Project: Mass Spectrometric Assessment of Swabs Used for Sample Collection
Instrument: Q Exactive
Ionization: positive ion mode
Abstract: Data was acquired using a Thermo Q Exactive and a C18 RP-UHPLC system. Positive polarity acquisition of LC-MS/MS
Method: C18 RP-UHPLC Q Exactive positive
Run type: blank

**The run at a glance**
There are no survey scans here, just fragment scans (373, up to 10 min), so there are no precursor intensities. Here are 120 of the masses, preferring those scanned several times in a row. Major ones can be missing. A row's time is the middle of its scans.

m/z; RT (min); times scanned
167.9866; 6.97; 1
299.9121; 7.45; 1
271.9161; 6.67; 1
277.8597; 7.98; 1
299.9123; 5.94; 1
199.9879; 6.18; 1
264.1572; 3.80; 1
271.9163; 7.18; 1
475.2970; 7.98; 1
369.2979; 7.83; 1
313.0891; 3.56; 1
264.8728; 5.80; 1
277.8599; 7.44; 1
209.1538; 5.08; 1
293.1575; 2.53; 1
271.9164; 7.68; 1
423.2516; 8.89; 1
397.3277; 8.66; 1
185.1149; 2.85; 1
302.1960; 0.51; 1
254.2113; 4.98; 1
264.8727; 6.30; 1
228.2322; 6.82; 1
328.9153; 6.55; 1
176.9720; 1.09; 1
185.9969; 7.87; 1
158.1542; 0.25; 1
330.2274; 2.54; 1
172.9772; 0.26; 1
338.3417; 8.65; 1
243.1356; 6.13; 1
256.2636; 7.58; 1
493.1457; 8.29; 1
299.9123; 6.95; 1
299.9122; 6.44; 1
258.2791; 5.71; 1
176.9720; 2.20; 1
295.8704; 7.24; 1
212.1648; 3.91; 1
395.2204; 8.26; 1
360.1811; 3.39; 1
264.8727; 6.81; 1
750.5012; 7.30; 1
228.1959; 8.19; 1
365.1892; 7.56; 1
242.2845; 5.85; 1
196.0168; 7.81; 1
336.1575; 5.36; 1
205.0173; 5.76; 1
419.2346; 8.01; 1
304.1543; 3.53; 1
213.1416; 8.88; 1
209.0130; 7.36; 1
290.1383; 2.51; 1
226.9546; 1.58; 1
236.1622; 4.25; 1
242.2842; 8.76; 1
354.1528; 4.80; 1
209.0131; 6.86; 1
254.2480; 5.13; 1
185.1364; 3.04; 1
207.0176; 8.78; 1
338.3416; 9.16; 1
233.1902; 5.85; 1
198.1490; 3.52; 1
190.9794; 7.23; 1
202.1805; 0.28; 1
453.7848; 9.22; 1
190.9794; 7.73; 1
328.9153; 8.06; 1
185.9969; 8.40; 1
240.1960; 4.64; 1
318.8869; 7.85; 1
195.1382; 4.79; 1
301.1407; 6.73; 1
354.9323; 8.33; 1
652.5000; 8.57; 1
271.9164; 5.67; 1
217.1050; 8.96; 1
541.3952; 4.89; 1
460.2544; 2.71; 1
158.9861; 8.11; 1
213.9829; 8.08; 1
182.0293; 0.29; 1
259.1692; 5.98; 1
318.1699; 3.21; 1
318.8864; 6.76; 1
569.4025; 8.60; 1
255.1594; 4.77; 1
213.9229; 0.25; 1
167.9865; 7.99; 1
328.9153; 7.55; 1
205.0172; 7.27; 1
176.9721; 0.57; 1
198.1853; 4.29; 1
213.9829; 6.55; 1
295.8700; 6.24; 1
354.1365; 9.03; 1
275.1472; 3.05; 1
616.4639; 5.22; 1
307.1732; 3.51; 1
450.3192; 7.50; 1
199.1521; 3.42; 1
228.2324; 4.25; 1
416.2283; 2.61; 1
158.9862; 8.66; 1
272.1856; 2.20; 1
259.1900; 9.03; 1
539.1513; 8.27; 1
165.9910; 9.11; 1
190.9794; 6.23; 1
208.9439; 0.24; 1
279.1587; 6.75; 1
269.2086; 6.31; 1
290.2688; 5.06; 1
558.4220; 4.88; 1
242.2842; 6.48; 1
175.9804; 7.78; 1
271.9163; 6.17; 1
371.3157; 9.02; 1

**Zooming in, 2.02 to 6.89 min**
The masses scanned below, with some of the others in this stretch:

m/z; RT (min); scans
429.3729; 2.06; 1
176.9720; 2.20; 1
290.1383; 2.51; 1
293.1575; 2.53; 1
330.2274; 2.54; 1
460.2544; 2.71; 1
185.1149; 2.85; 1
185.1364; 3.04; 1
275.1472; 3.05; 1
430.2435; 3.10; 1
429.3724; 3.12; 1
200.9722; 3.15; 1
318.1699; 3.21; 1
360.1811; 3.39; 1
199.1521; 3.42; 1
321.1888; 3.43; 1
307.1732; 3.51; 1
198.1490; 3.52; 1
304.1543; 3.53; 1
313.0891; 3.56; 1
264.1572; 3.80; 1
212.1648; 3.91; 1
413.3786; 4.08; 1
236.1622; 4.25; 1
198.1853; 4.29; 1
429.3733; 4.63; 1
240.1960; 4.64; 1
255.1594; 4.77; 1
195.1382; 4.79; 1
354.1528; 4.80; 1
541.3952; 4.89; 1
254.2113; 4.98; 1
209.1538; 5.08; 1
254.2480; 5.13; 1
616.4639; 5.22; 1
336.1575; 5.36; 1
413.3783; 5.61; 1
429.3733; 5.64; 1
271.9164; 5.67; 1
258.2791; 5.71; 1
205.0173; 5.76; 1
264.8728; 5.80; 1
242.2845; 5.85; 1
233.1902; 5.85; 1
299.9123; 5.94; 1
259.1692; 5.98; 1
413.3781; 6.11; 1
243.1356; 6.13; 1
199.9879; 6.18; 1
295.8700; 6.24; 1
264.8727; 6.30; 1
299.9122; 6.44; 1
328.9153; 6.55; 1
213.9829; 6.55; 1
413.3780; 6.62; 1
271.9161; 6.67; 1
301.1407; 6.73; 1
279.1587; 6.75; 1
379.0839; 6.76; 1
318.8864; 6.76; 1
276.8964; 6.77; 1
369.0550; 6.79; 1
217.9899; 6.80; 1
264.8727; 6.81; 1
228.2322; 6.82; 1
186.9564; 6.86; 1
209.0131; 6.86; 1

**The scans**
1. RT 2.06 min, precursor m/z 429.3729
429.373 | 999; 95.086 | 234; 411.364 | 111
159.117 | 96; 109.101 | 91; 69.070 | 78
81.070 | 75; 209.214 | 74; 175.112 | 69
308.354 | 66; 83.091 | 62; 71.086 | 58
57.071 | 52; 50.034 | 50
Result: Composition C29H49O2+; not identified further.
Annotated peaks:
  57.071: C4H9+
  69.070: C5H9+
  71.086: C5H11+
  81.070: C6H9+
  95.086: C7H11+
  109.101: C8H13+
  159.117: C12H15+
  175.112: C12H15O+
  411.364: C29H47O+
  429.373: C29H49O2+ precursor

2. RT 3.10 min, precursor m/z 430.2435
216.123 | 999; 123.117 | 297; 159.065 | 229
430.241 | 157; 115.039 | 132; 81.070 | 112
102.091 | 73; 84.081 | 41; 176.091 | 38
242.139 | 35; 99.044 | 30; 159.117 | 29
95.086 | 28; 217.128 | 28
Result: Likely COC(=O)CCC(=O)OCCN1C(C)(C)CC(OC(=O)CCC(=O)OC)CC1(C)C (C21H35NO8, [M+H]+).
Ranked candidates for C21H35NO8 [M+H]+:
  COC(=O)CCC(=O)OCCN1C(C)(C)CC(OC(=O)CCC(=O)OC)CC1(C)C (0.78)
  none of these (0.22)
Annotated peaks:
  81.070: C6H9+
  84.081: C5H10N+ tetrahydropyridinium (piperidine type)
  102.091: C5H12NO+
  115.039: C5H7O3+ from *C(=O)CCC(=O)OC
  123.117: C9H15+
  159.065: C7H11O4+ from *CCOC(=O)CCC(=O)OC
  216.123: C10H18NO4+
  430.241: C21H36NO8+ precursor

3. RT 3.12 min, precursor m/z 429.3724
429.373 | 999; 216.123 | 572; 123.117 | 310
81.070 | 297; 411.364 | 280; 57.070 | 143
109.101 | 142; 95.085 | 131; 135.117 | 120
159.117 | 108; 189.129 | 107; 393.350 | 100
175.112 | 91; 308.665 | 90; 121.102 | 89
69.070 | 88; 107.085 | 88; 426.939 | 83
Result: Composition C29H49O2+; not identified further.
Ranked candidates for C29H48O2 [M+H]+:
  CCC(CCC(C)C1CCC2C3C(=O)C=C4CC(O)CCC4(C)C3CCC12C)C(C)C (0.28)
  Stigmastane-3,6-dione, CCC(CCC(C)C1CCC2C3CC(=O)C4CC(=O)CCC4(C)C3CCC12C)C(C)C (0.09)
  CCC(CCC(C)C1CCC2C3C(C=O)=C4CC(O)CCC4(C)C3CCC12C)C(C)C (0.07)
  none of these (0.56)
Annotated peaks:
  57.070: C4H9+
  69.070: C5H9+
  81.070: C6H9+
  95.085: C7H11+
  107.085: C8H11+
  109.101: C8H13+
  121.102: C9H13+
  123.117: C9H15+
  135.117: C10H15+
  159.117: C12H15+
  175.112: C12H15O+
  411.364: C29H47O+
  429.373: C29H49O2+ precursor

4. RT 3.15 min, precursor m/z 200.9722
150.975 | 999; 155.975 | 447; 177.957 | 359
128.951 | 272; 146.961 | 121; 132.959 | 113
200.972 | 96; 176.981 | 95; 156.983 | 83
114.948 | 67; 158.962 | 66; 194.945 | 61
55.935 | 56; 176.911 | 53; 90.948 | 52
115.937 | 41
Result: Likely inorganic or metal-containing ion.

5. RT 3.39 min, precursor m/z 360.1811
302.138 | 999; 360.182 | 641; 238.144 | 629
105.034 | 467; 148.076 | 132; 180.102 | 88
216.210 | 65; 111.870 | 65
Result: Tentative formulas, best first: C20H26NO5+, score 0.73. If C20H26NO5+: assigned ions: 302.138 C17H20NO4+, 238.144 C13H20NO3+, 180.102 C10H14NO2+, 105.034 C7H5O+.

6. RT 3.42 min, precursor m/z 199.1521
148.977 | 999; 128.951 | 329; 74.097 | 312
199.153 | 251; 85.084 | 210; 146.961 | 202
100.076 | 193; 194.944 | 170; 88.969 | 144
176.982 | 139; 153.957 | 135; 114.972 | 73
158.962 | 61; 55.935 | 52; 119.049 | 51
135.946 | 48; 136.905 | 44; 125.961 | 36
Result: No confident match or formula.

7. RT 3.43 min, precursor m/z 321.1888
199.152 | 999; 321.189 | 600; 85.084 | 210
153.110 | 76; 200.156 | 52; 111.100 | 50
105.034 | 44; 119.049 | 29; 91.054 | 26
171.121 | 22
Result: Tentative formulas, best first: C19H29O2S+, score 0.33.

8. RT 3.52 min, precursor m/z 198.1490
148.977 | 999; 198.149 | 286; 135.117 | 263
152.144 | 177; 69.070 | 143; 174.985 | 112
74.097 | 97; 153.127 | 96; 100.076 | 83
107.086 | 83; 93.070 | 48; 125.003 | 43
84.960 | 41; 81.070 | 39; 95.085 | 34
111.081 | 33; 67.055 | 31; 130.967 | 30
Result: Composition C11H20NO2+; not identified further. This ion alone may not settle the call. Much of the strong signal is not assigned to this ion.

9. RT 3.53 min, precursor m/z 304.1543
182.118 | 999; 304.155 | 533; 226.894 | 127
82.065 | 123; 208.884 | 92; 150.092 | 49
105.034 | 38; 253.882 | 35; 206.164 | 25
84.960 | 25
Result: Likely Cocaine, COC(=O)C1C(OC(=O)c2ccccc2)CC2CCC1N2C (C17H21NO4, [M+H]+). Class: Benzene and substituted derivatives.
Ranked candidates for C17H21NO4 [M+H]+:
  Cocaine, COC(=O)C1C(OC(=O)c2ccccc2)CC2CCC1N2C (0.70)
  none of these (0.30)
Annotated peaks:
  82.065: C5H8N+
  150.092: C9H12NO+
  182.118: C10H16NO2+ from *C1CC2CCC(C1C(=O)OC)N2C
  304.155: C17H22NO4+ precursor

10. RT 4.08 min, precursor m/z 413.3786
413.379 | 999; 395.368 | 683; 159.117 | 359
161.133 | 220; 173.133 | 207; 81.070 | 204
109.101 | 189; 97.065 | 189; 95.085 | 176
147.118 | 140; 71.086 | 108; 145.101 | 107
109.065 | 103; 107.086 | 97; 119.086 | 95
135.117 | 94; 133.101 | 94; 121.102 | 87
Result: Composition C29H49O+; not identified further.
Annotated peaks:
  71.086: C5H11+
  81.070: C6H9+
  95.085: C7H11+
  97.065: C6H9O+
  107.086: C8H11+
  109.065: C7H9O+
  109.101: C8H13+
  119.086: C9H11+
  121.102: C9H13+
  133.101: C10H13+
  135.117: C10H15+
  145.101: C11H13+
  147.118: C11H15+
  159.117: C12H15+
  161.133: C12H17+
  173.133: C13H17+
  395.368: C29H47+
  413.379: C29H49O+ precursor

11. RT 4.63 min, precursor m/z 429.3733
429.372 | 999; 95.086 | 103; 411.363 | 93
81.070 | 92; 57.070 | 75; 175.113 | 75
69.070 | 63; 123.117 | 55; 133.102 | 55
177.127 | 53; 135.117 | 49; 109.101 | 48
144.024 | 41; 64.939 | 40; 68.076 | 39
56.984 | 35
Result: Composition C29H49O2+; not identified further. Class: Steroids and steroid derivatives.
Annotated peaks:
  57.070: C4H9+
  69.070: C5H9+
  81.070: C6H9+
  95.086: C7H11+
  109.101: C8H13+
  123.117: C9H15+
  133.102: C10H13+
  135.117: C10H15+
  175.113: C12H15O+
  177.127: C12H17O+
  411.363: C29H47O+
  429.372: C29H49O2+ precursor

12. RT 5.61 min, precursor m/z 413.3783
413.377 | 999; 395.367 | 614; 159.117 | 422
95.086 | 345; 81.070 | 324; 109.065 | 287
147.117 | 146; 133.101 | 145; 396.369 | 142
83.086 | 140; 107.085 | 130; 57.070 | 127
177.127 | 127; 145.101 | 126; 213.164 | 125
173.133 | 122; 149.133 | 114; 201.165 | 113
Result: Composition C29H49O+; not identified further.
Annotated peaks:
  57.070: C4H9+
  81.070: C6H9+
  83.086: C6H11+
  95.086: C7H11+
  107.085: C8H11+
  109.065: C7H9O+
  133.101: C10H13+
  145.101: C11H13+
  147.117: C11H15+
  149.133: C11H17+
  159.117: C12H15+
  173.133: C13H17+
  177.127: C12H17O+
  201.165: C15H21+
  213.164: C16H21+
  395.367: C29H47+
  413.377: C29H49O+ precursor

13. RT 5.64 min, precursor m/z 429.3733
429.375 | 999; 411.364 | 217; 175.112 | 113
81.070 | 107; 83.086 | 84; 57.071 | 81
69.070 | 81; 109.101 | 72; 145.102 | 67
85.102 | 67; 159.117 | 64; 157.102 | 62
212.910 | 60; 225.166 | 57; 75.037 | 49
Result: Composition C29H49O2+; not identified further. Class: Steroids and steroid derivatives.
Annotated peaks:
  57.071: C4H9+
  69.070: C5H9+
  81.070: C6H9+
  83.086: C6H11+
  85.102: C6H13+
  109.101: C8H13+
  145.102: C11H13+
  157.102: C12H13+
  159.117: C12H15+
  175.112: C12H15O+
  411.364: C29H47O+
  429.375: C29H49O2+ precursor

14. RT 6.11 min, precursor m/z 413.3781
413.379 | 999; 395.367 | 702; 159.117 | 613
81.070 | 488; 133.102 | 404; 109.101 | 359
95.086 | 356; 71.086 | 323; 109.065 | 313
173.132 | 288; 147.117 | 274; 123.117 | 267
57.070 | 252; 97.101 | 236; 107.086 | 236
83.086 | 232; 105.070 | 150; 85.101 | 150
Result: Composition C29H49O+; not identified further.
Annotated peaks:
  57.070: C4H9+
  71.086: C5H11+
  81.070: C6H9+
  83.086: C6H11+
  85.101: C6H13+
  95.086: C7H11+
  97.101: C7H13+
  105.070: C8H9+
  107.086: C8H11+
  109.065: C7H9O+
  109.101: C8H13+
  123.117: C9H15+
  133.102: C10H13+
  147.117: C11H15+
  159.117: C12H15+
  173.132: C13H17+
  395.367: C29H47+
  413.379: C29H49O+ precursor

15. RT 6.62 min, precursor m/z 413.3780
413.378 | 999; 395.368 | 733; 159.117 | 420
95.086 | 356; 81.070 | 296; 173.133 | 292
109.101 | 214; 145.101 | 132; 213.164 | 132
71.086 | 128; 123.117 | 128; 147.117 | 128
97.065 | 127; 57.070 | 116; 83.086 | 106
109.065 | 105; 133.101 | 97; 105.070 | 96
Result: Composition C29H49O+; not identified further. Class: Steroids and steroid derivatives.
Annotated peaks:
  57.070: C4H9+
  71.086: C5H11+
  81.070: C6H9+
  83.086: C6H11+
  95.086: C7H11+
  97.065: C6H9O+
  105.070: C8H9+
  109.065: C7H9O+
  109.101: C8H13+
  123.117: C9H15+
  133.101: C10H13+
  145.101: C11H13+
  147.117: C11H15+
  159.117: C12H15+
  173.133: C13H17+
  213.164: C16H21+
  395.368: C29H47+
  413.378: C29H49O+ precursor

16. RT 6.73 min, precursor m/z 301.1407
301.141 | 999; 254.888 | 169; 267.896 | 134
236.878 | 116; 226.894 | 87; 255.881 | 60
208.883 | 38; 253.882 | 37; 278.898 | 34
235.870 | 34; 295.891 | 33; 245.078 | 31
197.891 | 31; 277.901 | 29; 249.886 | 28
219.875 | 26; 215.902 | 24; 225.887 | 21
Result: Composition C16H22NaO4+; not identified further. This ion alone may not settle the call.

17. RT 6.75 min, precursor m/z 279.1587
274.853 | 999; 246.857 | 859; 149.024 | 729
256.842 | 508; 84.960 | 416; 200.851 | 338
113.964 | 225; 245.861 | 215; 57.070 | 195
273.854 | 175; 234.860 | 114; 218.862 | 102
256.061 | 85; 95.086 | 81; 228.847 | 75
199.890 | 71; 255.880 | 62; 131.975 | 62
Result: Likely formula C16H22O4 ([M+H]+, ion C16H23O4+). Much of the strong signal is not assigned to this ion.

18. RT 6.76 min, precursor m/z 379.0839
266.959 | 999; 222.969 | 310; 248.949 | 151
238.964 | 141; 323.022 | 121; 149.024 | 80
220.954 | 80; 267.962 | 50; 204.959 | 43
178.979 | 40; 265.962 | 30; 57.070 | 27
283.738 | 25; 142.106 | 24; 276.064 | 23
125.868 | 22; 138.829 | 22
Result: Mass differences fit C4H8 to 323.022. Tentative formulas, best first: C12H20NaO12+, score 0.59. If right, neutral C12H20O12, [M+Na]+. If C12H20NaO12+: fragments: 323.022 C8H12NaO12+, 149.024 C8H5O3+.

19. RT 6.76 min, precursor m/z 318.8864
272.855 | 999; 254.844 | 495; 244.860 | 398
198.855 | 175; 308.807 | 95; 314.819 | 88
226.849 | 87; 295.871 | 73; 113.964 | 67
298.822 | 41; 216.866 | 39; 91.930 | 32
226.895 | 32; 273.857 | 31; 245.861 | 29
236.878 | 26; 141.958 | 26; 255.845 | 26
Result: Likely inorganic or metal-containing ion.

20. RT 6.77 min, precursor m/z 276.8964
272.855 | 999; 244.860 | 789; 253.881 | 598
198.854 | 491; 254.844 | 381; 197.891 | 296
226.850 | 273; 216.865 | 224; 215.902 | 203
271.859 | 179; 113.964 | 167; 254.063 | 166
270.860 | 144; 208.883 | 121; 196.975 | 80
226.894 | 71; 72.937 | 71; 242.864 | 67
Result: Likely inorganic or metal-containing ion.

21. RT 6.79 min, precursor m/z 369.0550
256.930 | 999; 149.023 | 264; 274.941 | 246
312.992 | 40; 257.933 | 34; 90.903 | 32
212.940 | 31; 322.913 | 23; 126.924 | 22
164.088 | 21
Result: Likely inorganic or metal-containing ion.

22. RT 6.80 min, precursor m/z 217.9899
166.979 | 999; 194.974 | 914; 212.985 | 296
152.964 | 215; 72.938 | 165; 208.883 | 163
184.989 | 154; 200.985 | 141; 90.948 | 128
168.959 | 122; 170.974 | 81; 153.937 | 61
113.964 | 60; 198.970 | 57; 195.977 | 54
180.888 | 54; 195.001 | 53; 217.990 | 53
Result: Likely inorganic or metal-containing ion.

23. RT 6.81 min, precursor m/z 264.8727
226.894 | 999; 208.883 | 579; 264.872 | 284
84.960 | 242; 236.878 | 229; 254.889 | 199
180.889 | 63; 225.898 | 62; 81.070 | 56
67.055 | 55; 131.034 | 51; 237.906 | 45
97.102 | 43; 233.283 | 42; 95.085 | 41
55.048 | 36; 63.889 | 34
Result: Likely inorganic or metal-containing ion.

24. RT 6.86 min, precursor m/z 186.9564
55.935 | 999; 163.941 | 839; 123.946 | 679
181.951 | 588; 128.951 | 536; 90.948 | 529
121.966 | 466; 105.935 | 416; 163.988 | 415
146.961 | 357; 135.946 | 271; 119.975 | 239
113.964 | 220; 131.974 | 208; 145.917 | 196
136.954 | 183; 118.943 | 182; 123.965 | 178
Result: Likely inorganic or metal-containing ion.

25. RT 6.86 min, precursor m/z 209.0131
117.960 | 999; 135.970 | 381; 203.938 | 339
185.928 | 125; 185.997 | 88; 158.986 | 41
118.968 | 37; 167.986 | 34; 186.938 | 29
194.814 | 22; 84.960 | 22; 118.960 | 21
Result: Likely inorganic or metal-containing ion.

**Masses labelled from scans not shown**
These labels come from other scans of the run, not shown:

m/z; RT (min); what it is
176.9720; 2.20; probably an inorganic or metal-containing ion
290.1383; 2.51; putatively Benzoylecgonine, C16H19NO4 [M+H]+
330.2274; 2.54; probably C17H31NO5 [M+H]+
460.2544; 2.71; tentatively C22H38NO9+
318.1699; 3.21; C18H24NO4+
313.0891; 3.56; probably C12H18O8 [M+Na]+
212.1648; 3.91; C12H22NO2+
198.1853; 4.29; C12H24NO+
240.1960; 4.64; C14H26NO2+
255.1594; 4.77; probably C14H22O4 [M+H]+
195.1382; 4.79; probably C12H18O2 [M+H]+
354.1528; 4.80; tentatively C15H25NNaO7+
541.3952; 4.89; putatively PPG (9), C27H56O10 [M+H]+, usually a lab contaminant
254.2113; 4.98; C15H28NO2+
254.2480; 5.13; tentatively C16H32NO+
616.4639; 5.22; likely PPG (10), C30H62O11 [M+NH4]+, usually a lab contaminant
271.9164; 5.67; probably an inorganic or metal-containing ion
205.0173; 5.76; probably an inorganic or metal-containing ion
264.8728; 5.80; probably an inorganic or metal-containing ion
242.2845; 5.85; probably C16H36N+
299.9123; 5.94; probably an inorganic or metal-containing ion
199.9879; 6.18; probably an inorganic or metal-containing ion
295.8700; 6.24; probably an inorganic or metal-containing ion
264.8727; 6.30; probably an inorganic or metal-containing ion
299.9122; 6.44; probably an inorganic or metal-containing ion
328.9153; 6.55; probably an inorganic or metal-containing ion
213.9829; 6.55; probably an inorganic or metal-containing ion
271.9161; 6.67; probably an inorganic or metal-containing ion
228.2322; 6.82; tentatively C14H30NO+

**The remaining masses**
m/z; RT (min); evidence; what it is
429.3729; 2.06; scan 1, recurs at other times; C29H49O2+ (perhaps background, or a peak's tail)
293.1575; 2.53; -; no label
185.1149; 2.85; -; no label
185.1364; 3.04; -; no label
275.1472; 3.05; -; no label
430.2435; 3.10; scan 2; likely COC(=O)CCC(=O)OCCN1C(C)(C)CC(OC(=O)CCC(=O)OC)CC1(C)C, C21H35NO8 [M+H]+, usually a lab contaminant
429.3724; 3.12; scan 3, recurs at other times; C29H49O2+ (perhaps background, or a peak's tail)
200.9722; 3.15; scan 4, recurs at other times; probably an inorganic or metal-containing ion (perhaps background, or a peak's tail)
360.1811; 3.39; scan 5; no label
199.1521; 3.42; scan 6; no label
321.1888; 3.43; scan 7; no label
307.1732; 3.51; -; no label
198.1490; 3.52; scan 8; probably C11H20NO2+ (the spectrum may be mixed)
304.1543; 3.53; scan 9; likely Cocaine, C17H21NO4 [M+H]+
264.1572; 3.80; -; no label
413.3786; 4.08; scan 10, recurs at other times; C29H49O+ (perhaps background, or a peak's tail)
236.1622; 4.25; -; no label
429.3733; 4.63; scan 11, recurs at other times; C29H49O2+ (perhaps background, or a peak's tail)
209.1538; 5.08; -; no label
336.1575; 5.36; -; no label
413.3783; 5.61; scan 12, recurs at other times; C29H49O+ (perhaps background, or a peak's tail)
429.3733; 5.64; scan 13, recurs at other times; C29H49O2+ (perhaps background, or a peak's tail)
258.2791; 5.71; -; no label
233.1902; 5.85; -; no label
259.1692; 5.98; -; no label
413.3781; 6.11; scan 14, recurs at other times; C29H49O+ (perhaps background, or a peak's tail)
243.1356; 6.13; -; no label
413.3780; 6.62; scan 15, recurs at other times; C29H49O+ (perhaps background, or a peak's tail)
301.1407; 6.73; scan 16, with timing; probably [M+Na]+ of the molecule that gives 279.1587 (C16H22O4)
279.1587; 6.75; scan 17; probably C16H22O4 [M+H]+ (the spectrum may be mixed)
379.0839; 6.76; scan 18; no label
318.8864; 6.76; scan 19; probably an inorganic or metal-containing ion
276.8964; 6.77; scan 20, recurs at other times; probably an inorganic or metal-containing ion (perhaps background, or a peak's tail)
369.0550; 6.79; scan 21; probably an inorganic or metal-containing ion
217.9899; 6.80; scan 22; probably an inorganic or metal-containing ion
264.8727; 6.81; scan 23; probably an inorganic or metal-containing ion
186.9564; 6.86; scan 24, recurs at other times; probably an inorganic or metal-containing ion (perhaps background, or a peak's tail)
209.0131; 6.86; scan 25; probably an inorganic or metal-containing ion

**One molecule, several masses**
- At 6.75 min, 2 masses probably come from one molecule, C16H22O4: 279.1587 [M+H]+ and 301.1407 [M+Na]+.